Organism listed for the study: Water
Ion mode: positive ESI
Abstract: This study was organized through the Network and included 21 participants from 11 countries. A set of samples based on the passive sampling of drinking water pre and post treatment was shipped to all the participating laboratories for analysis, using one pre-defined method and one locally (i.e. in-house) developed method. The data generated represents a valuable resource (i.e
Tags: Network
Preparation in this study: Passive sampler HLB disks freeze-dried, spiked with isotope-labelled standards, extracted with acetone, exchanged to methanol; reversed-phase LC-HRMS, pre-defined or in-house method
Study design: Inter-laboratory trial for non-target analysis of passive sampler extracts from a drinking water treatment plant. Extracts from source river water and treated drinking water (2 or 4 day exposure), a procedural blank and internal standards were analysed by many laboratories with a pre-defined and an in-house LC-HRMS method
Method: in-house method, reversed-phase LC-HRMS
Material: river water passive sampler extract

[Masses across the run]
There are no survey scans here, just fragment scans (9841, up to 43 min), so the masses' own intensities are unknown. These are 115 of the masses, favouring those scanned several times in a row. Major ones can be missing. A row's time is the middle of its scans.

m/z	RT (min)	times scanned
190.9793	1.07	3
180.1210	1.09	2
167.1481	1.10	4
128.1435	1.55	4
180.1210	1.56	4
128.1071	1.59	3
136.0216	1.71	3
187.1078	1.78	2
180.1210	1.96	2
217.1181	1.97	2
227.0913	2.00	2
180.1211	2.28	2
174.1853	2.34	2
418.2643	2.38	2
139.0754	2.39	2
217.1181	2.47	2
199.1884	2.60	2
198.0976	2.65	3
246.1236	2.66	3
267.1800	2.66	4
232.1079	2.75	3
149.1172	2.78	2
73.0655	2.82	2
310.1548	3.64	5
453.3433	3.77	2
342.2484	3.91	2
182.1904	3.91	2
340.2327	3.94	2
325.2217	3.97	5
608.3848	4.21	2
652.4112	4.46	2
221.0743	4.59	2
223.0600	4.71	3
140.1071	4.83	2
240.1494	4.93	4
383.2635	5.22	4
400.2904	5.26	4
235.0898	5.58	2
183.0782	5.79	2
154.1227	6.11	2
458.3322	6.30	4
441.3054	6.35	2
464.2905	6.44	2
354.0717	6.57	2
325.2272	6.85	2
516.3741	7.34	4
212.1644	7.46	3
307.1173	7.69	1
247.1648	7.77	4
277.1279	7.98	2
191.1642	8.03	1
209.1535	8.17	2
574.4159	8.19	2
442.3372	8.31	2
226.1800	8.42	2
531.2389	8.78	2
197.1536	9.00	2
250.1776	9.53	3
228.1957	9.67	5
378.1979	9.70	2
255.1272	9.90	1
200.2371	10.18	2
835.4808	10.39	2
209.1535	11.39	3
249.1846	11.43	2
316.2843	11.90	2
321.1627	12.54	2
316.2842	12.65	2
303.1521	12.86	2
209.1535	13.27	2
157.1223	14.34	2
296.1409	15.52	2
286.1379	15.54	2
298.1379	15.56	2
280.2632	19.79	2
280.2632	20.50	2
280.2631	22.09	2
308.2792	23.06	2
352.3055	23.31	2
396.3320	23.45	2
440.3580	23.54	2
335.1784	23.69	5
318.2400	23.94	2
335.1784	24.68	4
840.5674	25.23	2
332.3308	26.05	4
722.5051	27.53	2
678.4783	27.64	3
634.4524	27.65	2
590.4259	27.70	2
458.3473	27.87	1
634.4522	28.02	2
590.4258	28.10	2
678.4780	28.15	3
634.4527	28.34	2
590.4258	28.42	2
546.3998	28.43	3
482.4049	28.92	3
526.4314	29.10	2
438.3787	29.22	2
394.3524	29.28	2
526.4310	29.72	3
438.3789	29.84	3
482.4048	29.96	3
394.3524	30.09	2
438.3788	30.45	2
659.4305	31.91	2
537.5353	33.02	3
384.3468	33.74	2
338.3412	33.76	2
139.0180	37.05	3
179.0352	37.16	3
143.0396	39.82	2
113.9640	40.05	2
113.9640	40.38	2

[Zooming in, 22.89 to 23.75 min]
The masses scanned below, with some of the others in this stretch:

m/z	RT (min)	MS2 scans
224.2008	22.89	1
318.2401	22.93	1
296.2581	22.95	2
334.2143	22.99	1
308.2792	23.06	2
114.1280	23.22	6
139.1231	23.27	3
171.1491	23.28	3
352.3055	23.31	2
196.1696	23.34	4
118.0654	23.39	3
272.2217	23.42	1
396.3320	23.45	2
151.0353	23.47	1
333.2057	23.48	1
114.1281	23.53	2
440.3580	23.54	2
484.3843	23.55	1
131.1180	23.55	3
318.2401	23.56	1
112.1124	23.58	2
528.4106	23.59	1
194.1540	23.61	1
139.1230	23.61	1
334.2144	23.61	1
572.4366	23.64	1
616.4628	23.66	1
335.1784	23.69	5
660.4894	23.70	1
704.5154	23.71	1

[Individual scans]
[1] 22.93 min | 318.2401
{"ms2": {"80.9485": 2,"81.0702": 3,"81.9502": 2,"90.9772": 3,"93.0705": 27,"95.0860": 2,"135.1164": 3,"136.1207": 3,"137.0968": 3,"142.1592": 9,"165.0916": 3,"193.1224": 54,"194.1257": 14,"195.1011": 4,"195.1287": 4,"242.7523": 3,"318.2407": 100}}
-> The ion is C18H33NNaO2+. This ion alone may not settle the call.
Peak assignments:
  m/z 81.0702 C6H9+
  m/z 93.0705 C7H9+
  m/z 95.0860 C7H11+
  m/z 135.1164 C10H15+
  m/z 137.0968 C9H13O+
  m/z 142.1592 C9H20N+
  m/z 165.0916 C10H13O2+
  m/z 193.1224 C12H17O2+
  m/z 318.2407 C18H33NNaO2+ precursor

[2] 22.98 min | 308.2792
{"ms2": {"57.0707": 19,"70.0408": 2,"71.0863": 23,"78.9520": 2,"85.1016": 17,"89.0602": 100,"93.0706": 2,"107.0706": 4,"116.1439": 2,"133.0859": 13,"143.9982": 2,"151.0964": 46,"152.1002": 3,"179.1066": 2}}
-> Ion C16H38NO4+, likely [M+NH4]+ of C16H34O4; structure open. Class: Organooxygen compounds.
Candidates for C16H34O4 [M+NH4]+, with the chance of each:
  0.49 2-[2-(2-decoxyethoxy)ethoxy]ethanol, CCCCCCCCCCOCCOCCOCCO
  0.14 2-[2-[2-(8-methylnonoxy)ethoxy]ethoxy]ethanol, CC(C)CCCCCCCOCCOCCOCCO
  0.06 2-[2-[2-(3-methylnonoxy)ethoxy]ethoxy]ethanol, CCCCCCC(C)CCOCCOCCOCCO
  0.04 2-[2-[2-(7-methylnonoxy)ethoxy]ethoxy]ethanol, CCC(C)CCCCCCOCCOCCOCCO
  0.27 not listed
Peak assignments:
  m/z 57.0707 C4H9+
  m/z 71.0863 C5H11+
  m/z 85.1016 C6H13+
  m/z 107.0706 C4H11O3+
  m/z 151.0964 C6H15O4+

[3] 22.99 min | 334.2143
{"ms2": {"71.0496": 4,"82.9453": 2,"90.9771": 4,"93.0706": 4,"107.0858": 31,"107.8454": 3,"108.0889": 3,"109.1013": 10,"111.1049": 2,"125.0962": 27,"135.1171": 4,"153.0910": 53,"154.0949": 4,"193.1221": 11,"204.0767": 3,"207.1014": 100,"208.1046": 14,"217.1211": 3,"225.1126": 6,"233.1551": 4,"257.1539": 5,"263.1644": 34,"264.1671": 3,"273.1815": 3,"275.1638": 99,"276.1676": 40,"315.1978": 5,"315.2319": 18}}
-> The ion is C18H33KNO2+. This ion alone may not settle the call.
Peak assignments:
  m/z 107.0858 C8H11+
  m/z 109.1013 C8H13+
  m/z 125.0962 C8H13O+
  m/z 153.0910 C9H13O2+
  m/z 193.1221 C12H17O2+

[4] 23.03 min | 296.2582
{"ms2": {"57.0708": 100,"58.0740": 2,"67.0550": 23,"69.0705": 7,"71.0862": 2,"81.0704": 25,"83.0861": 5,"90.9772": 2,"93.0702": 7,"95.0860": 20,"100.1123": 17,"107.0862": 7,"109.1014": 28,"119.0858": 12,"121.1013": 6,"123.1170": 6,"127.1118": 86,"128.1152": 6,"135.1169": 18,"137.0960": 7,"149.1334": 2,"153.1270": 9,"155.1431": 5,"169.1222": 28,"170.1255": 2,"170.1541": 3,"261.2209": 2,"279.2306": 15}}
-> The ion is C18H34NO2+.
Peak assignments:
  m/z 57.0708 C4H9+
  m/z 67.0550 C5H7+
  m/z 69.0705 C5H9+
  m/z 81.0704 C6H9+
  m/z 83.0861 C6H11+
  m/z 93.0702 C7H9+
  m/z 95.0860 C7H11+
  m/z 100.1123 C6H14N+
  m/z 107.0862 C8H11+
  m/z 109.1014 C8H13+
  m/z 119.0858 C9H11+
  m/z 121.1013 C9H13+
  m/z 123.1170 C9H15+
  m/z 127.1118 C8H15O+
  m/z 135.1169 C10H15+
  m/z 137.0960 C9H13O+
  m/z 153.1270 C10H17O+
  m/z 155.1431 C10H19O+
  m/z 169.1222 C10H17O2+

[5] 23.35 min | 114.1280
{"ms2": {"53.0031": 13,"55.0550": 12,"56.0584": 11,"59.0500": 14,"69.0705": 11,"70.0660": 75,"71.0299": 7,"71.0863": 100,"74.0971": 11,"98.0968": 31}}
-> Best ion formula, uncertain: C7H16N+.
Peak assignments:
  m/z 55.0550 C4H7+
  m/z 69.0705 C5H9+
  m/z 70.0660 C4H8N+
  m/z 71.0863 C5H11+
  m/z 74.0971 C4H12N+
  m/z 98.0968 C6H12N+

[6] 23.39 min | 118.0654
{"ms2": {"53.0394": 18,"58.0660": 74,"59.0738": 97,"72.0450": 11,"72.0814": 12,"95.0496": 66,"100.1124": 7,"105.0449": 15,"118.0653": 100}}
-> Best ion formula, uncertain: C8H8N+. This spectrum alone may not be enough to confirm it.

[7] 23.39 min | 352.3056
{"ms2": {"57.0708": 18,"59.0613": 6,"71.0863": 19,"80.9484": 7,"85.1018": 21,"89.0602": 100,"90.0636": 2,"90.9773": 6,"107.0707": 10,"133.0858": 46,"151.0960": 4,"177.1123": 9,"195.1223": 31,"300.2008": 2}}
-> [M+NH4]+ of C18H38O5; a weak lead is 2-[2-[2-(2-decoxyethoxy)ethoxy]ethoxy]ethanol, CCCCCCCCCCOCCOCCOCCOCCO or something close to it. Class: Organooxygen compounds.
Peak assignments:
  m/z 57.0708 C4H9+
  m/z 71.0863 C5H11+
  m/z 85.1018 C6H13+
  m/z 107.0707 C4H11O3+
  m/z 195.1223 C8H19O5+

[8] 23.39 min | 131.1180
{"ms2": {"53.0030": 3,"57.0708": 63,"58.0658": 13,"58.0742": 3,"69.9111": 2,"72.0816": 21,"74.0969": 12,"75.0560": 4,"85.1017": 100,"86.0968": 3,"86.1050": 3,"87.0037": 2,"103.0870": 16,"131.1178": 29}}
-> Ion C6H15N2O+, likely [M+H]+ of C6H14N2O; structure open.
Candidates for C6H14N2O [M+H]+, with the chance of each:
  0.31 N-butyl-N-ethylnitrous amide, CCCCN(CC)N=O
  0.69 not listed
Peak assignments:
  m/z 57.0708 C4H9+
  m/z 58.0658 C3H8N+
  m/z 72.0816 C4H10N+
  m/z 74.0969 C4H12N+
  m/z 103.0870 C4H11N2O+
  m/z 131.1178 C6H15N2O+ precursor

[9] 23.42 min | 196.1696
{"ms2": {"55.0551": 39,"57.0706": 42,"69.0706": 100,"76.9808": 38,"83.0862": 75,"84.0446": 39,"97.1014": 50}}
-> Ion C12H22NO+, likely [M+H]+ of C12H21NO; structure open.
Peak assignments:
  m/z 55.0551 C4H7+
  m/z 57.0706 C4H9+
  m/z 69.0706 C5H9+
  m/z 83.0862 C6H11+
  m/z 84.0446 C4H6NO+
  m/z 97.1014 C7H13+

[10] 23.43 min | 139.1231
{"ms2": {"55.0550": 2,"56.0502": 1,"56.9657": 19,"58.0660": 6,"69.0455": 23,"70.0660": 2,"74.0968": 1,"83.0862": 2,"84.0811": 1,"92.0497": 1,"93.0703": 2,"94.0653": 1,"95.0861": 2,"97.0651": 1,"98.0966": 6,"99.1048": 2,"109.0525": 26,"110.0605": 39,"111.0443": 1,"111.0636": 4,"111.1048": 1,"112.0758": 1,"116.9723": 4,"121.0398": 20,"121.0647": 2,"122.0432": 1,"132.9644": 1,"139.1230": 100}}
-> Best ion formula, uncertain: C8H15N2+. This spectrum alone may not be enough to confirm it.

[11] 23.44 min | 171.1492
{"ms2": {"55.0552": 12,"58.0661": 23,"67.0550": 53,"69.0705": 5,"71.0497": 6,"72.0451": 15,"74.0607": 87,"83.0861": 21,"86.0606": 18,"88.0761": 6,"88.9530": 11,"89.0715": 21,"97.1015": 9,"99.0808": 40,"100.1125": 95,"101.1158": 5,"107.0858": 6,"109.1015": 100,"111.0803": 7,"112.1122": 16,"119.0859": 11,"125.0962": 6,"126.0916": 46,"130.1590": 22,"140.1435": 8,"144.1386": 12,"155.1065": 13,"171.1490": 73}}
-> Ion C9H19N2O+, likely [M+H]+ of C9H18N2O; structure open.
Peak assignments:
  m/z 55.0552 C4H7+
  m/z 58.0661 C3H8N+
  m/z 67.0550 C5H7+
  m/z 69.0705 C5H9+
  m/z 71.0497 C4H7O+
  m/z 72.0451 C3H6NO+
  m/z 74.0607 C3H8NO+
  m/z 83.0861 C6H11+
  m/z 86.0606 C4H8NO+
  m/z 88.0761 C4H10NO+
  m/z 89.0715 C3H9N2O+
  m/z 97.1015 C7H13+
  m/z 99.0808 C6H11O+
  m/z 100.1125 C6H14N+
  m/z 107.0858 C8H11+
  m/z 109.1015 C8H13+
  m/z 111.0803 C7H11O+
  m/z 112.1122 C7H14N+
  m/z 125.0962 C8H13O+
  m/z 126.0916 C7H12NO+
  m/z 144.1386 C8H18NO+
  m/z 171.1490 C9H19N2O+ precursor

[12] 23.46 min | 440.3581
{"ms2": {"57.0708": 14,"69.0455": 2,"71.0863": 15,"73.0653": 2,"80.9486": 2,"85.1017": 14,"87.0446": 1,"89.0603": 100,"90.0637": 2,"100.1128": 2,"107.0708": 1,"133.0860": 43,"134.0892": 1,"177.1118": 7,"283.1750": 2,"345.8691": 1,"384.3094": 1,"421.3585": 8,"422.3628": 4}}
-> [M+NH4]+ of C22H46O7; a weak lead is CCCCCCCCCCOCCOCCOCCOCCOCCOCCO or something close to it. Class: Organooxygen compounds.
Peak assignments:
  m/z 57.0708 C4H9+
  m/z 71.0863 C5H11+
  m/z 85.1017 C6H13+
  m/z 89.0603 C4H9O2+
  m/z 133.0860 C6H13O3+
  m/z 177.1118 C8H17O4+

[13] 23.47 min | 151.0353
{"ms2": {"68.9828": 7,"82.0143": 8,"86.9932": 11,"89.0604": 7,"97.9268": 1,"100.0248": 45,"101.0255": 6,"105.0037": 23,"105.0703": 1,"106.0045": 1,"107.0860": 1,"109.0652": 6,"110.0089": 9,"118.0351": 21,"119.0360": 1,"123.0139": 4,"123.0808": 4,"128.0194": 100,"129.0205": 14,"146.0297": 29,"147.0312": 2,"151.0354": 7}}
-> Likely magnesium adduct ion: MgC5H7N2O2+.

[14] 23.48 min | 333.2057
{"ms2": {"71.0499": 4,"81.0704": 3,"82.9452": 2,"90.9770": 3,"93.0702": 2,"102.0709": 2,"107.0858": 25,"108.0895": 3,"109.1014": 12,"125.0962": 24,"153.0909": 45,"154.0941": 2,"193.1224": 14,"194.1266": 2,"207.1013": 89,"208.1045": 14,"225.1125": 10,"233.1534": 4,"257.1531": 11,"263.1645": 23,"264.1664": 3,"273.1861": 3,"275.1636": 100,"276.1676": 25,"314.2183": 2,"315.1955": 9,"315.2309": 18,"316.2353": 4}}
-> [M+H]+ of C20H28O4; a weak lead is Cannabichromanon, CCCCCc1cc(O)c2c(c1)OC(C)(C)C(CCC(C)=O)C2=O or something close to it. Class: Benzopyrans.
Candidates for C20H28O4 [M+H]+, with the chance of each:
  0.47 Cannabichromanon, CCCCCc1cc(O)c2c(c1)OC(C)(C)C(CCC(C)=O)C2=O
  0.53 not listed
Peak assignments:
  m/z 107.0858 C8H11+
  m/z 109.1014 C8H13+
  m/z 125.0962 C8H13O+
  m/z 153.0909 C9H13O2+
  m/z 193.1224 C12H17O2+
  m/z 207.1013 C12H15O3+
  m/z 225.1125 C12H17O4+
  m/z 257.1531 C17H21O2+
  m/z 263.1645 C16H23O3+
  m/z 275.1636 C17H23O3+
  m/z 315.1955 C20H27O3+

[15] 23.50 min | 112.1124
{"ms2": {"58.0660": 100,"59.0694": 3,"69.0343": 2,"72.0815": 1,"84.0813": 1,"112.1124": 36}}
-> Best ion formula, uncertain: C7H14N+. This spectrum alone may not be enough to confirm it.
Candidates for C7H14N [M]+, with the chance of each:
  0.26 1,1-dimethyl-3,6-dihydro-2H-pyridin-1-ium, C[N+]1(C)CC=CCC1
  0.74 not listed
Peak assignments:
  m/z 58.0660 C3H8N+
  m/z 112.1124 C7H14N+ precursor

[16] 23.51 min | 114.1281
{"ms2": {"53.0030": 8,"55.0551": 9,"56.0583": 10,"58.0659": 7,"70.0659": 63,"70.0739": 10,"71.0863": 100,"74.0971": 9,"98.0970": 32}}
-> Best ion formula, uncertain: C7H16N+.
Peak assignments:
  m/z 55.0551 C4H7+
  m/z 58.0659 C3H8N+
  m/z 70.0659 C4H8N+
  m/z 71.0863 C5H11+
  m/z 74.0971 C4H12N+
  m/z 98.0970 C6H12N+

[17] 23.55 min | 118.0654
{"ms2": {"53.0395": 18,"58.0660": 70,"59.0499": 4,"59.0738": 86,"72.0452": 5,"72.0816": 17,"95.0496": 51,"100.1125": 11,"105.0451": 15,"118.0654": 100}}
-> Best ion formula, uncertain: C8H8N+. This spectrum alone may not be enough to confirm it.

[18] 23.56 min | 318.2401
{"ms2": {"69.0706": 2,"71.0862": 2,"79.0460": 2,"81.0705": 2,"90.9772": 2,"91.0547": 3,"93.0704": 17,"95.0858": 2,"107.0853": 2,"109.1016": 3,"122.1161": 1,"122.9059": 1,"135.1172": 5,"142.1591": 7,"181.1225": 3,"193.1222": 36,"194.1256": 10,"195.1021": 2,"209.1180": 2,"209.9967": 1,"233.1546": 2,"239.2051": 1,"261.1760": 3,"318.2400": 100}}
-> The ion is C18H33NNaO2+. This ion alone may not settle the call.
Peak assignments:
  m/z 69.0706 C5H9+
  m/z 71.0862 C5H11+
  m/z 81.0705 C6H9+
  m/z 91.0547 C7H7+
  m/z 93.0704 C7H9+
  m/z 95.0858 C7H11+
  m/z 107.0853 C8H11+
  m/z 109.1016 C8H13+
  m/z 135.1172 C10H15+
  m/z 142.1591 C9H20N+
  m/z 181.1225 C11H17O2+
  m/z 193.1222 C12H17O2+
  m/z 318.2400 C18H33NNaO2+ precursor

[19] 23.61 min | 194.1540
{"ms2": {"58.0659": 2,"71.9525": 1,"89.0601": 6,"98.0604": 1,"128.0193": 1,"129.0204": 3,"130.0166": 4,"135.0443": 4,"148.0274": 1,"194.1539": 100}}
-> Best ion formula, uncertain: C12H20NO+. This spectrum alone may not be enough to confirm it.

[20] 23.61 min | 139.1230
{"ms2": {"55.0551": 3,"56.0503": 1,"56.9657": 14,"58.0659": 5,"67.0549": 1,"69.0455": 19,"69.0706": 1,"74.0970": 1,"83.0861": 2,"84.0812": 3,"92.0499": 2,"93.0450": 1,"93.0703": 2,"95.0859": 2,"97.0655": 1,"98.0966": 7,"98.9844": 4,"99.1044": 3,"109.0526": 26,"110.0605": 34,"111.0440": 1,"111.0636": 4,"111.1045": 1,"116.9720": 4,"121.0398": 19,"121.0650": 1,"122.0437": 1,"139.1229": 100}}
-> Best ion formula, uncertain: C8H15N2+. This spectrum alone may not be enough to confirm it.

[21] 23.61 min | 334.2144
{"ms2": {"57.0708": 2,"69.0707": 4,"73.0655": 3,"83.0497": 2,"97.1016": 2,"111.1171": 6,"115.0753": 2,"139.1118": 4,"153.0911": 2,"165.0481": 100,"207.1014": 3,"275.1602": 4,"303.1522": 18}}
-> Best ion formula, uncertain: C18H33KNO2+. This ion alone may not settle the call. Some main peaks are unassigned, so the spectrum may be mixed.

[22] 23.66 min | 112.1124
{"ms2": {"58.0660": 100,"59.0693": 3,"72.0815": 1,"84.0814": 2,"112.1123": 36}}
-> Best ion formula, uncertain: C7H14N+. This spectrum alone may not be enough to confirm it.
Candidates for C7H14N [M]+, with the chance of each:
  0.22 1,1-dimethyl-3,6-dihydro-2H-pyridin-1-ium, C[N+]1(C)CC=CCC1
  0.78 not listed
Peak assignments:
  m/z 58.0660 C3H8N+
  m/z 112.1123 C7H14N+ precursor

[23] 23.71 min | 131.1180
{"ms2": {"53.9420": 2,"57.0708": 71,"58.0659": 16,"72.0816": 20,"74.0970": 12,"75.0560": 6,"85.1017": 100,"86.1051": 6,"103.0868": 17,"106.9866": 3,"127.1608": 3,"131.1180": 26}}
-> Ion C6H15N2O+, likely [M+H]+ of C6H14N2O; structure open.
Candidates for C6H14N2O [M+H]+, with the chance of each:
  0.31 N-butyl-N-ethylnitrous amide, CCCCN(CC)N=O
  0.69 not listed
Peak assignments:
  m/z 57.0708 C4H9+
  m/z 58.0659 C3H8N+
  m/z 72.0816 C4H10N+
  m/z 74.0970 C4H12N+
  m/z 75.0560 C2H7N2O+
  m/z 103.0868 C4H11N2O+
  m/z 131.1180 C6H15N2O+ precursor

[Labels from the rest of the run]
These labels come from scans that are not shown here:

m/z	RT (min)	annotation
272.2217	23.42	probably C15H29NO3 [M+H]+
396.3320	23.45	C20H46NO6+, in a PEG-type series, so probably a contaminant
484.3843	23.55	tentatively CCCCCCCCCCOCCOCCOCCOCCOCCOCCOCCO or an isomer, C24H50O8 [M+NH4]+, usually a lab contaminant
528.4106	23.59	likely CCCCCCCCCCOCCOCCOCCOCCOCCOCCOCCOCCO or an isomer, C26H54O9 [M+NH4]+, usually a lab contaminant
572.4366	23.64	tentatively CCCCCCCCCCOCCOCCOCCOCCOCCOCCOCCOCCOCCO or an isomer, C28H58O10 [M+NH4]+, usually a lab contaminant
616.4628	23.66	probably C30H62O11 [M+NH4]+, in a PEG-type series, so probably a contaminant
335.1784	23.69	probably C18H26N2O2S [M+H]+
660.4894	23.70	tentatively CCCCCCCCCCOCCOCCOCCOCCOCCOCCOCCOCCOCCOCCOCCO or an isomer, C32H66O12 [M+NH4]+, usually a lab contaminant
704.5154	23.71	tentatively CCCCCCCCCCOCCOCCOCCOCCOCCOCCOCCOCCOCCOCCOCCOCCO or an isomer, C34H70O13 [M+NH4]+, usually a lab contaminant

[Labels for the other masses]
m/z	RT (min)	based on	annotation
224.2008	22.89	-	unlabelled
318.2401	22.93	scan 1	probably C18H33NNaO2+
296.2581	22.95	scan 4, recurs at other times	C18H34NO2+ (perhaps background, or a peak's tail)
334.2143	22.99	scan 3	probably C18H33KNO2+
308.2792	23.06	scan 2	probably C16H34O4 [M+NH4]+, in a PEG-type series, so probably a contaminant
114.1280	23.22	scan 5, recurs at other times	tentatively C7H16N+ (perhaps background, or a peak's tail)
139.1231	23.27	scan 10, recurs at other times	tentatively C8H15N2+ (perhaps background, or a peak's tail)
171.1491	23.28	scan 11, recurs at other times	probably C9H18N2O [M+H]+ (perhaps background, or a peak's tail)
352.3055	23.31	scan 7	tentatively 2-[2-[2-(2-decoxyethoxy)ethoxy]ethoxy]ethanol or an isomer, C18H38O5 [M+NH4]+, usually a lab contaminant
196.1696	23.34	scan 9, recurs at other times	probably C12H21NO [M+H]+ (perhaps background, or a peak's tail)
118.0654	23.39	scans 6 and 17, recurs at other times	tentatively C8H8N+ (perhaps background, or a peak's tail)
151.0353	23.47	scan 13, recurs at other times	probably a magnesium adduct ion (perhaps background, or a peak's tail)
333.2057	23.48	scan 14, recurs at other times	tentatively Cannabichromanon or an isomer, C20H28O4 [M+H]+ (perhaps background, or a peak's tail)
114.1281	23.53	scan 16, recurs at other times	tentatively C7H16N+ (perhaps background, or a peak's tail)
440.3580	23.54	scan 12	tentatively CCCCCCCCCCOCCOCCOCCOCCOCCOCCO or an isomer, C22H46O7 [M+NH4]+, usually a lab contaminant
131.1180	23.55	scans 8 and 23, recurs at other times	probably C6H14N2O [M+H]+ (perhaps background, or a peak's tail)
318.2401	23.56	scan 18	probably C18H33NNaO2+
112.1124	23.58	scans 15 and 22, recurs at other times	tentatively C7H14N+ (perhaps background, or a peak's tail)
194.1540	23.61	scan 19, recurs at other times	tentatively C12H20NO+ (perhaps background, or a peak's tail)
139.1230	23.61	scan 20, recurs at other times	tentatively C8H15N2+ (perhaps background, or a peak's tail)
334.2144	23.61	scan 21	tentatively C18H33KNO2+ (the spectrum may be mixed)